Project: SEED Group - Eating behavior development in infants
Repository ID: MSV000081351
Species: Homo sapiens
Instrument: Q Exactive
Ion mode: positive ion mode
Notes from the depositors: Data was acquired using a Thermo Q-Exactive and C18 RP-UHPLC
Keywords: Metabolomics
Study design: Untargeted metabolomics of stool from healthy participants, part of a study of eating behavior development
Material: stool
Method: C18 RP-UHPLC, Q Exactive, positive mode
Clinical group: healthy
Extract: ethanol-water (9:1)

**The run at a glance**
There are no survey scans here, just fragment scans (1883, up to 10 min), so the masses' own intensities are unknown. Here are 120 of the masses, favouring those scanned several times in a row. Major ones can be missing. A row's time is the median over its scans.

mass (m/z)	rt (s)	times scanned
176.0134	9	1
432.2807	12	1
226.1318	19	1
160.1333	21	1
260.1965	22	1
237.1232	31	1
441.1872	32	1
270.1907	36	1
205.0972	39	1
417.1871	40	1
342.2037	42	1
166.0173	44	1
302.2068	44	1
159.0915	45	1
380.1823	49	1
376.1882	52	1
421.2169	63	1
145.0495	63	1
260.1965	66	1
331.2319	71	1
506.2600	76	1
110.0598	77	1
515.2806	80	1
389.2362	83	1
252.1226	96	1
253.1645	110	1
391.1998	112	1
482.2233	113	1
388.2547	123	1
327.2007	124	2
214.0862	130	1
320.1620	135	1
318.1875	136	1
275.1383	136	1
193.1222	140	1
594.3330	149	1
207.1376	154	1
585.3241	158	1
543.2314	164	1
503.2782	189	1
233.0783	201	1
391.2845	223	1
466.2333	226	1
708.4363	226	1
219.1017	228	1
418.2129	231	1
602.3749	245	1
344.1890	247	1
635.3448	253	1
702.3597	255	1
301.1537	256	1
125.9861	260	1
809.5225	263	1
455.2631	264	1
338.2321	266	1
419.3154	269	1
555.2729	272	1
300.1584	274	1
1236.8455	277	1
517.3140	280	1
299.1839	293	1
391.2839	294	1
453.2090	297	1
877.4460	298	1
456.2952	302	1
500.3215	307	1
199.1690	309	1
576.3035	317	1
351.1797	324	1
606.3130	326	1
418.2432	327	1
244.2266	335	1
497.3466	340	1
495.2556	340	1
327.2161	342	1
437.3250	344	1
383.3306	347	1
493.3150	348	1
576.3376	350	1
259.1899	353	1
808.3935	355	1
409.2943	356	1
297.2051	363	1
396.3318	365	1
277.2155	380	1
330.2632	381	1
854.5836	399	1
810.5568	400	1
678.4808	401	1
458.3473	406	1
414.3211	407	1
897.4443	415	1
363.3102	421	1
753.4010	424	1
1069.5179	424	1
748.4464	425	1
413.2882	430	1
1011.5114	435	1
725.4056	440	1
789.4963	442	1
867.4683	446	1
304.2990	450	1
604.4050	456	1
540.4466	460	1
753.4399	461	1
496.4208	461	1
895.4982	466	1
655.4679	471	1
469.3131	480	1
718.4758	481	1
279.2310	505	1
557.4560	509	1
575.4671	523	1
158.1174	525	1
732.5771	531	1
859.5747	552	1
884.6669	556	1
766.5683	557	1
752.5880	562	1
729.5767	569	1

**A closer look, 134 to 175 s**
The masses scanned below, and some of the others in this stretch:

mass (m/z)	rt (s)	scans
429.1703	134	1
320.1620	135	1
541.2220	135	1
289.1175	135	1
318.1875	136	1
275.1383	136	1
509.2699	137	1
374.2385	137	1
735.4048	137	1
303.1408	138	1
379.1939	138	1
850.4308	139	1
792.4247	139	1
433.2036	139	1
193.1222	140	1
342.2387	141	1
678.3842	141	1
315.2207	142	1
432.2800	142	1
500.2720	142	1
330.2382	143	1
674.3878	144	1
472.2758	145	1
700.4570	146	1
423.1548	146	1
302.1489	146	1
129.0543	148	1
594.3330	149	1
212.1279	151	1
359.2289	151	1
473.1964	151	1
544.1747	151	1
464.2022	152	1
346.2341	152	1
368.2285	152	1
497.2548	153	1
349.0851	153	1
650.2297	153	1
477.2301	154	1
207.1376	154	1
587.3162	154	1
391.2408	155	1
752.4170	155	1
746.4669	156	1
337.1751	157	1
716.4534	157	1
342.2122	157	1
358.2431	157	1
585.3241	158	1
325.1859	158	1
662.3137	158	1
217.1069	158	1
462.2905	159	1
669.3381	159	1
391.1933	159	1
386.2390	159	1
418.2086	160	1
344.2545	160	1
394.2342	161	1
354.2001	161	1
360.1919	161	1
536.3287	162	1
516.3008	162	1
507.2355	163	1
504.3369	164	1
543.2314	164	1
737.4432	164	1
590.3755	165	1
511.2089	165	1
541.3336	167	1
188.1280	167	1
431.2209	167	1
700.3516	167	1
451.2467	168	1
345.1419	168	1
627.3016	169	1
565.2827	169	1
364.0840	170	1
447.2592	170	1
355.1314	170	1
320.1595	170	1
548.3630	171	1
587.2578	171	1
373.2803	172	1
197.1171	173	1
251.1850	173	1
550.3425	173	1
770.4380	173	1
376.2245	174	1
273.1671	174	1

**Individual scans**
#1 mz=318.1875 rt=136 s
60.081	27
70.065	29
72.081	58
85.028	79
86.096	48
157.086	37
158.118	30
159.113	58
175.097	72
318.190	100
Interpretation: Small ions: 86.096 C5H12N+, 85.028 C4H5O2+, 72.081 C4H10N+, 70.065 C4H8N+, 60.081 C3H10N+. Possible markers: 86.096 (leucine or isoleucine immonium), 85.028 (the acylcarnitine marker), 70.065 (proline immonium).

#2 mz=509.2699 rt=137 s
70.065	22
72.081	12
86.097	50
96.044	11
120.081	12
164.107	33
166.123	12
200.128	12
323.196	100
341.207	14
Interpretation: Small ions: 120.081 C8H10N+, 86.097 C5H12N+, 72.081 C4H10N+, 70.065 C4H8N+. Possible markers: 86.097 (leucine or isoleucine immonium), 70.065 (proline immonium).

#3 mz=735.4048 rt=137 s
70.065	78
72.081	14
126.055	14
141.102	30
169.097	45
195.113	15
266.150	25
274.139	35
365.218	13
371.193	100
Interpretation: Ion formula probably C34H55N8O10+. Confidence 0.78. Likely class: Polypeptides.
Assigned peaks: 274.139 C11H20N3O5+ | 266.150 C13H20N3O3+ | 195.113 C10H15N2O2+ | 169.097 C8H13N2O2+ | 141.102 C7H13N2O+ | 126.055 C6H8NO2+ | 72.081 C4H10N+ | 70.065 C4H8N+

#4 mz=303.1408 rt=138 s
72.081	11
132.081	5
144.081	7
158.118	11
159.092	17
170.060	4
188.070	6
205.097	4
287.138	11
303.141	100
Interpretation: Small ions: 159.092 C10H11N2+, 144.081 C10H10N+, 132.081 C9H10N+, 72.081 C4H10N+. Possible markers: 159.092 (tryptophan immonium).

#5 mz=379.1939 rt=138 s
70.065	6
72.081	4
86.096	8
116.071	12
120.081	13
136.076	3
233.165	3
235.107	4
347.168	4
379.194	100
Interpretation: Neutral losses: CH4O to 347.168. Small ions: 120.081 C8H10N+, 116.071 C5H10NO2+, 86.096 C5H12N+, 72.081 C4H10N+, 70.065 C4H8N+. Possible markers: 120.081 (phenylalanine immonium), 86.096 (leucine or isoleucine immonium), 70.065 (proline immonium).

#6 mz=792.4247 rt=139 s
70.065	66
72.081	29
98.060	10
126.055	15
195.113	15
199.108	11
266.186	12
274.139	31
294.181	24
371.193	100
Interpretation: Small ions: 72.081 C4H10N+, 70.065 C4H8N+. Possible markers: 70.065 (proline immonium).

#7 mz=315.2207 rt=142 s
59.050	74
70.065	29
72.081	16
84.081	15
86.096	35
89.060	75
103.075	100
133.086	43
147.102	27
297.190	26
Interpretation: Ion formula probably C13H32NO7+. The selected precursor is its M+1 isotope peak. Confidence 0.72.

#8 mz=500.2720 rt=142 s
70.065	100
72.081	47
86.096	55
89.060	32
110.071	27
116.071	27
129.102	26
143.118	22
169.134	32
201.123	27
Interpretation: Ion formula probably C22H38N5O8+. Confidence 0.54.
Assigned peaks: 201.123 C9H17N2O3+ | 169.134 C9H17N2O+ | 143.118 C7H15N2O+ | 129.102 C6H13N2O+ | 116.071 C5H10NO2+ | 110.071 C5H8N3+ | 89.060 C4H9O2+ | 86.096 C5H12N+ | 72.081 C4H10N+ | 70.065 C4H8N+

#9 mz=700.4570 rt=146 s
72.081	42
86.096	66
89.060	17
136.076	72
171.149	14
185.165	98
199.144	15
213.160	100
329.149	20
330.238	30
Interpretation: Small ions: 89.060 C4H9O2+, 86.096 C5H12N+, 72.081 C4H10N+. Possible markers: 89.060 (polyethylene glycol unit), 86.096 (leucine or isoleucine immonium).

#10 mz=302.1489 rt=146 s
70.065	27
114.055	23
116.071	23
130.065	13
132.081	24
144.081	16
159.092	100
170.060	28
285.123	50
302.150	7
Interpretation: Tentative: trp-pro (C16H19N3O3, [M+H]+), NC(Cc1c[nH]c2ccccc12)C(=O)N1CCCC1C(=O)O, or a close isomer.
Assigned peaks: 302.150 C16H20N3O3+ precursor | 285.123 C16H17N2O3+ loss of NH3 | 170.060 C11H8NO+ | 159.092 C10H11N2+ | 144.081 C10H10N+ | 132.081 C9H10N+

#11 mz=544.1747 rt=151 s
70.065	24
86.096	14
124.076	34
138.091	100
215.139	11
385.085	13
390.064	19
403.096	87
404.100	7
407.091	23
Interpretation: Small ions: 86.096 C5H12N+, 70.065 C4H8N+. Possible markers: 70.065 (proline immonium).

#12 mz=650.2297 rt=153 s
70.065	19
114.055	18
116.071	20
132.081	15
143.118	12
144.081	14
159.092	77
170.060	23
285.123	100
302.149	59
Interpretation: Small ions: 159.092 C10H11N2+, 144.081 C10H10N+, 132.081 C9H10N+, 116.071 C5H10NO2+, 114.055 C5H8NO2+, 70.065 C4H8N+. Possible markers: 159.092 (tryptophan immonium), 70.065 (proline immonium).

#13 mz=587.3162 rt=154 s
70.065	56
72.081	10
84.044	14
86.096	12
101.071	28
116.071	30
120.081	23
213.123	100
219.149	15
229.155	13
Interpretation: Ion C29H43N6O7+, likely [M+H]+ of C29H42N6O7; structure open. Confidence 0.98.
Possible structures for C29H42N6O7 [M+H]+ (probability): 0.15 CC(C)C(NC(=O)C(N)Cc1ccccc1)C(=O)NC(CCC(N)=O)C(=O)N1CCCC1C(=O)N1CCCC1C(=O)O (in silico) | 0.85 other
Assigned peaks: 229.155 C11H21N2O3+ | 219.149 C13H19N2O+ | 213.123 C10H17N2O3+ | 120.081 C8H10N+ | 116.071 C5H10NO2+ | 101.071 C4H9N2O+ | 86.096 C5H12N+ | 84.044 C4H6NO+ | 72.081 C4H10N+ | 70.065 C4H8N+

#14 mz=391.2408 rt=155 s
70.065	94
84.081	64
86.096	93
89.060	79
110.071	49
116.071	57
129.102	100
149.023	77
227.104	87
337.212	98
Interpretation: Ion formula probably C18H35N2O7+. A better scan would help confirm this. Confidence 0.60.
Assigned peaks: 337.212 C18H29N2O4+ loss of 3 H2O | 149.023 C8H5O3+ | 129.102 C6H13N2O+ | 116.071 C5H10NO2+ | 89.060 C4H9O2+ | 86.096 C5H12N+ | 84.081 C5H10N+ | 70.065 C4H8N+

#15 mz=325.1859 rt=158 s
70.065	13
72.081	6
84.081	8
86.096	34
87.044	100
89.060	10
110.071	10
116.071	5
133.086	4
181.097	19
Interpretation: Level 4: C15H24N4O4 | [M+H]+.
Assigned peaks: 181.097 C9H13N2O2+ | 116.071 C5H10NO2+ | 110.071 C5H8N3+ | 87.044 C4H7O2+ | 86.096 C5H12N+ | 84.081 C5H10N+ | 72.081 C4H10N+ | 70.065 C4H8N+

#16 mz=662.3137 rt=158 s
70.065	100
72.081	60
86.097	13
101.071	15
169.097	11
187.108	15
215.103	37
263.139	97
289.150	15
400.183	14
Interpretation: Ion formula probably C30H44N7O10+. The call may need more than this one scan. Confidence 0.59.
Assigned peaks: 400.183 C16H26N5O7+ | 289.150 C11H21N4O5+ | 263.139 C14H19N2O3+ | 187.108 C8H15N2O3+ | 169.097 C8H13N2O2+ | 101.071 C4H9N2O+ | 86.097 C5H12N+ | 72.081 C4H10N+ | 70.065 C4H8N+

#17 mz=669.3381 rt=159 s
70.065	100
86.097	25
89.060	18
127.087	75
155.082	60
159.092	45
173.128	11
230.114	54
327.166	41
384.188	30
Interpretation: Small ions: 159.092 C10H11N2+, 89.060 C4H9O2+, 86.097 C5H12N+, 70.065 C4H8N+. Possible markers: 159.092 (tryptophan immonium), 89.060 (polyethylene glycol unit), 86.097 (leucine or isoleucine immonium).

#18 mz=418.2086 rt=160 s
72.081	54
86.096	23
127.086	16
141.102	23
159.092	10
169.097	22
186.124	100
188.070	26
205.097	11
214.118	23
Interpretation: Tentatively CC(C)C(NC(=O)C(N)CC(N)=O)C(=O)NC(Cc1c[nH]c2ccccc12)C(=O)O or a related isomer (C20H27N5O5, [M+H]+). Confidence 0.58.
Assigned peaks: 214.118 C9H16N3O3+ | 205.097 C11H13N2O2+ | 188.070 C11H10NO2+ | 186.124 C8H16N3O2+ | 169.097 C8H13N2O2+ | 159.092 C10H11N2+ | 141.102 C7H13N2O+ | 127.086 C6H11N2O+ | 86.096 C5H12N+ | 72.081 C4H10N+

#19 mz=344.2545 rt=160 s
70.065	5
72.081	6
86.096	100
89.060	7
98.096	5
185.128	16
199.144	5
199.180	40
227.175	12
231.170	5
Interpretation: Ion C17H34N3O4+, likely [M+H]+ of C17H33N3O4; structure open. Confidence 0.95.
Assigned peaks: 231.170 C11H23N2O3+ | 227.175 C12H23N2O2+ | 199.180 C11H23N2O+ | 199.144 C10H19N2O2+ | 185.128 C9H17N2O2+ | 98.096 C6H12N+ | 86.096 C5H12N+ | 72.081 C4H10N+ | 70.065 C4H8N+

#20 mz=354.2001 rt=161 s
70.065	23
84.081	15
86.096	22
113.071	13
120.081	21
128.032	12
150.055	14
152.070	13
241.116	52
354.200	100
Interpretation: Ion C15H29N3NaO5+, likely [M+Na]+ of C15H29N3O5; structure open. Confidence 0.88.
Assigned peaks: 354.200 C15H29N3NaO5+ precursor | 241.116 C9H18N2NaO4+ | 152.070 C8H10NO2+ | 150.055 C8H8NO2+ | 128.032 C3H7NNaO3+ | 120.081 C8H10N+ | 113.071 C5H9N2O+ | 86.096 C5H12N+ | 84.081 C5H10N+ | 70.065 C4H8N+

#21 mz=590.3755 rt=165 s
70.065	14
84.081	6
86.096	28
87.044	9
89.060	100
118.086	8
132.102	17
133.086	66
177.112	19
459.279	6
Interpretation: Ion formula C26H56NO13+; adduct and structure open. Confidence 0.99.
Assigned peaks: 459.279 C20H43O11+ | 177.112 C8H17O4+ | 133.086 C6H13O3+ | 89.060 C4H9O2+ | 87.044 C4H7O2+

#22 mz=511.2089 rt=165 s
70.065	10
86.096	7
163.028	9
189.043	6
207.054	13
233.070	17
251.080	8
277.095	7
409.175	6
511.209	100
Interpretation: Small ions: 86.096 C5H12N+, 70.065 C4H8N+. Possible markers: 86.096 (leucine or isoleucine immonium), 70.065 (proline immonium).

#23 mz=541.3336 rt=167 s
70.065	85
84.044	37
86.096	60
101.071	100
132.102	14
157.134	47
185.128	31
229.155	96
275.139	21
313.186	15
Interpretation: Ion C25H45N6O7+, likely [M+H]+ of C25H44N6O7; structure open. Confidence 0.93.
Assigned peaks: 313.186 C14H25N4O4+ | 275.139 C15H19N2O3+ | 229.155 C11H21N2O3+ | 185.128 C9H17N2O2+ | 157.134 C8H17N2O+ | 132.102 C6H14NO2+ | 101.071 C4H9N2O+ | 86.096 C5H12N+ | 84.044 C4H6NO+ | 70.065 C4H8N+

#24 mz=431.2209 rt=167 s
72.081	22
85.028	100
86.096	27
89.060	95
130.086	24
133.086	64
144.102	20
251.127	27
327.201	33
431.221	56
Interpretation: Small ions: 89.060 C4H9O2+, 86.096 C5H12N+, 85.028 C4H5O2+, 72.081 C4H10N+. Possible markers: 89.060 (polyethylene glycol unit), 86.096 (leucine or isoleucine immonium).

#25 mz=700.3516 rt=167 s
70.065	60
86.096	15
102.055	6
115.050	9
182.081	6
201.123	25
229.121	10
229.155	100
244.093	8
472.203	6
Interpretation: Ion C30H50N7O12+, likely [M+H]+ of C30H49N7O12; structure open. Confidence 0.96.
Assigned peaks: 472.203 C19H30N5O9+ | 229.155 C11H21N2O3+ | 229.121 C15H17O2+ | 201.123 C9H17N2O3+ | 182.081 C9H12NO3+ | 115.050 C4H7N2O2+ | 102.055 C4H8NO2+ | 86.096 C5H12N+ | 70.065 C4H8N+

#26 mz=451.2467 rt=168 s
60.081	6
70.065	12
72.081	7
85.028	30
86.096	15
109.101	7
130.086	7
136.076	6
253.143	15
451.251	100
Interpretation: Small ions: 109.101 C8H13+, 86.096 C5H12N+, 85.028 C4H5O2+, 72.081 C4H10N+, 70.065 C4H8N+, 60.081 C3H10N+. Possible markers: 86.096 (leucine or isoleucine immonium), 85.028 (the acylcarnitine marker), 70.065 (proline immonium).

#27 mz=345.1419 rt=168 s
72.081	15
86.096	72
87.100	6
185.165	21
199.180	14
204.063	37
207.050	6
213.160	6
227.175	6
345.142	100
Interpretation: Tentatively Tyr-Tyr, NC(Cc1ccc(O)cc1)C(=O)NC(Cc1ccc(O)cc1)C(=O)O or a related isomer (C18H20N2O5, [M+H]+). The call may need more than this one scan. Confidence 0.52.
Assigned peaks: 345.142 C18H21N2O5+ precursor | 86.096 C5H12N+ | 72.081 C4H10N+

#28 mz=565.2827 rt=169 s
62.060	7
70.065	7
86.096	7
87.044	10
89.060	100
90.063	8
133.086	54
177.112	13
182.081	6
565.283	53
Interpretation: Ion C24H46NaO13+, likely [M+Na]+ of C24H46O13; structure open. This ion alone may not settle the call. Confidence 0.81.
Assigned peaks: 565.283 C24H46NaO13+ precursor | 177.112 C8H17O4+ | 133.086 C6H13O3+ | 89.060 C4H9O2+ | 87.044 C4H7O2+

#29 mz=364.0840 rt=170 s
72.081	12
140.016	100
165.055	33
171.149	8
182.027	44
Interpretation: Ion C17H18NO6S+, likely [M+H]+ of C17H17NO6S; structure open. Confidence 0.96.
Assigned peaks: 182.027 C8H8NO2S+ | 165.055 C9H9O3+ | 140.016 C6H6NOS+ | 72.081 C4H10N+

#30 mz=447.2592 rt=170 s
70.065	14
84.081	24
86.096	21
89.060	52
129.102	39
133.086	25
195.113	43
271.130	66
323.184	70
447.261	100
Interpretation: Ranked ion formulas (unconfirmed): C23H35N4O5+ 0.11. Small ions: 89.060 C4H9O2+, 86.096 C5H12N+, 84.081 C5H10N+, 70.065 C4H8N+. Possible markers: 89.060 (polyethylene glycol unit), 86.096 (leucine or isoleucine immonium), 84.081 (lysine or pipecolate immonium).

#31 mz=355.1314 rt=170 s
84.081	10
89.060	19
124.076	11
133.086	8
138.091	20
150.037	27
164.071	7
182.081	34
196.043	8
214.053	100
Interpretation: Ranked ion formulas (unconfirmed): C16H23N2O5S+ 0.30. Small ions: 89.060 C4H9O2+, 84.081 C5H10N+. Possible markers: 89.060 (polyethylene glycol unit).

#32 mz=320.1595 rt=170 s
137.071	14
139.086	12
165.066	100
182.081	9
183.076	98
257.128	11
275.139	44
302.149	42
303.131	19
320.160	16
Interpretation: Ion C16H22N3O4+, likely [M+H]+ of C16H21N3O4; structure open. Confidence 0.84.
Assigned peaks: 320.160 C16H22N3O4+ precursor | 302.149 C16H20N3O3+ loss of H2O | 275.139 C15H19N2O3+ loss of CH3NO | 257.128 C15H17N2O2+ loss of CH5NO2 | 183.076 C8H11N2O3+ | 182.081 C9H12NO3+ | 165.066 C8H9N2O2+ | 139.086 C7H11N2O+ | 137.071 C7H9N2O+

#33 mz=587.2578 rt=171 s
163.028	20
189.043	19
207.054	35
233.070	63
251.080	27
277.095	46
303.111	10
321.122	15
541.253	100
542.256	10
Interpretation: Neutral losses: CH2O2 to 541.253.

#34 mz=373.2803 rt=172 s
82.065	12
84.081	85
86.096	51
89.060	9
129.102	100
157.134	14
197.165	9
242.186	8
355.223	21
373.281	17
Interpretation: Tentatively Lys-Leu-Ile, CCC(C)C(NC(=O)C(CC(C)C)NC(=O)C(N)CCCCN)C(=O)O or a related isomer (C18H36N4O4, [M+H]+). Confidence 0.51.
Assigned peaks: 373.281 C18H37N4O4+ precursor | 242.186 C12H24N3O2+ | 197.165 C11H21N2O+ | 157.134 C8H17N2O+ | 129.102 C6H13N2O+ | 86.096 C5H12N+ | 84.081 C5H10N+ | 82.065 C5H8N+

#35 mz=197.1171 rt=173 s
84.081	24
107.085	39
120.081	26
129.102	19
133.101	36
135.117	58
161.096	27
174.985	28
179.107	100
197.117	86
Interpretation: Neutral losses: H2O to 179.107, 2 H2O to 161.096, CH2O2 + H2O to 133.101. Small ions: 135.117 C10H15+, 133.101 C10H13+, 120.081 C8H10N+, 107.085 C8H11+. Possible markers: 120.081 (phenylalanine immonium).

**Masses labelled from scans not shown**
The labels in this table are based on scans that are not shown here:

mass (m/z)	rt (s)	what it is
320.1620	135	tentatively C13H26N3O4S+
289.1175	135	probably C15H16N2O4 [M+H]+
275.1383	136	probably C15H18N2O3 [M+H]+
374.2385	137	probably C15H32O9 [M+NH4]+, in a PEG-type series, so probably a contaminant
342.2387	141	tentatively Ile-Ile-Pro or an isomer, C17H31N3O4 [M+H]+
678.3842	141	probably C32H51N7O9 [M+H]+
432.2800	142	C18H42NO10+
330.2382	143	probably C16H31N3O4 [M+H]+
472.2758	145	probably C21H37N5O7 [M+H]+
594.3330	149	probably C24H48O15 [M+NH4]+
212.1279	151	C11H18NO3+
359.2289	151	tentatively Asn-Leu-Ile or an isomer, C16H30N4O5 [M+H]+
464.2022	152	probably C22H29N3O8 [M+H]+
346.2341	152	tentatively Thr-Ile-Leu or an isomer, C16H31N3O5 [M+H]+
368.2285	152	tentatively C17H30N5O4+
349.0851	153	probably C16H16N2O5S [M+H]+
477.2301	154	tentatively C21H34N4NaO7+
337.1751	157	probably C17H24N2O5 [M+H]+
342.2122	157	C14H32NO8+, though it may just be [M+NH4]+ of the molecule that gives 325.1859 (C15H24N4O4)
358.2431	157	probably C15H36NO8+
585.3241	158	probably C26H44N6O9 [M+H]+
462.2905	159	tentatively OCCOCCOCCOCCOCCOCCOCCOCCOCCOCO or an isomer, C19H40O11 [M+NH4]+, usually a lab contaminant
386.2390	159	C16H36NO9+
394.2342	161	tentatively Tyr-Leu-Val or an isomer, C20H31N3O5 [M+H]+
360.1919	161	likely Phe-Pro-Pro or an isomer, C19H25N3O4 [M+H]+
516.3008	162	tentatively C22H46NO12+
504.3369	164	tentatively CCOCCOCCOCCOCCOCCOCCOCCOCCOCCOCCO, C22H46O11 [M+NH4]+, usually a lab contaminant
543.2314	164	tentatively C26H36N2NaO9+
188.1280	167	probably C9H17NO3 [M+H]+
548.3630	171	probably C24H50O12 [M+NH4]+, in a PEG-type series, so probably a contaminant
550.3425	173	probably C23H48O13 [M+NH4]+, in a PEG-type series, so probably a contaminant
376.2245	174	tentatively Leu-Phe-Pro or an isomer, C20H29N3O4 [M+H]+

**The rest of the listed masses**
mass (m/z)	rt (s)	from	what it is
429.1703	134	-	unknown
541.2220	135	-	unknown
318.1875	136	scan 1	unknown
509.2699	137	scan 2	unknown
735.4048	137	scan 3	tentatively C34H55N8O10+
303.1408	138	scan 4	unknown
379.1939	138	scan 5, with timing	probably [M+Na]+ of the molecule that gives 374.2385 (C15H32O9), in a PEG-type series, so probably a contaminant
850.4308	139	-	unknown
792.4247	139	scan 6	unknown
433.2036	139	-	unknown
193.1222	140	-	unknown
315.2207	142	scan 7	perhaps an isotope peak of C13H32NO7+
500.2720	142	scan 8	tentatively C22H38N5O8+
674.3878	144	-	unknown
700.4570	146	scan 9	unknown
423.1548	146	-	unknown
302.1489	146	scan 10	tentatively trp-pro or an isomer, C16H19N3O3 [M+H]+
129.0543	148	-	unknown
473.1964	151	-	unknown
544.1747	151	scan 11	unknown
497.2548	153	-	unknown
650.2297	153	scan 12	unknown
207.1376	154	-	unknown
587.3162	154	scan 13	probably C29H42N6O7 [M+H]+
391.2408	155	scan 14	tentatively C18H35N2O7+
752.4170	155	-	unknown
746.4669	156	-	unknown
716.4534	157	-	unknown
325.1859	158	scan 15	probably C15H24N4O4 [M+H]+
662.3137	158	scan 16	tentatively C30H44N7O10+
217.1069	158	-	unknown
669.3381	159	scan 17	unknown
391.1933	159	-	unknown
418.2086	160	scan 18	tentatively CC(C)C(NC(=O)C(N)CC(N)=O)C(=O)NC(Cc1c[nH]c2ccccc12)C(=O)O or an isomer, C20H27N5O5 [M+H]+
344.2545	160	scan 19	probably C17H33N3O4 [M+H]+
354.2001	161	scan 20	probably C15H29N3O5 [M+Na]+
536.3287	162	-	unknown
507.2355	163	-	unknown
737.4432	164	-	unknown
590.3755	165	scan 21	C26H56NO13+
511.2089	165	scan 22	unknown
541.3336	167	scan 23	probably C25H44N6O7 [M+H]+
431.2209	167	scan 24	unknown
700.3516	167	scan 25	probably C30H49N7O12 [M+H]+
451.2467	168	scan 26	unknown
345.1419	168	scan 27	tentatively Tyr-Tyr or an isomer, C18H20N2O5 [M+H]+
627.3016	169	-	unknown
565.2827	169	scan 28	probably C24H46O13 [M+Na]+
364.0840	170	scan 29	probably C17H17NO6S [M+H]+
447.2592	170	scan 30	unknown
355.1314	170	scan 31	unknown
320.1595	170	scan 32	probably C16H21N3O4 [M+H]+
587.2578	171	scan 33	unknown
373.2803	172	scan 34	tentatively Lys-Leu-Ile or an isomer, C18H36N4O4 [M+H]+
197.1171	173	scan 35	unknown
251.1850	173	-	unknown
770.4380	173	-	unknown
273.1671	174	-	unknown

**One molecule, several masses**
- At 137 s, 2 masses probably come from one molecule, C15H32O9, in a PEG-type series, so probably a contaminant: 374.2385 [M+NH4]+ and 379.1939 [M+Na]+.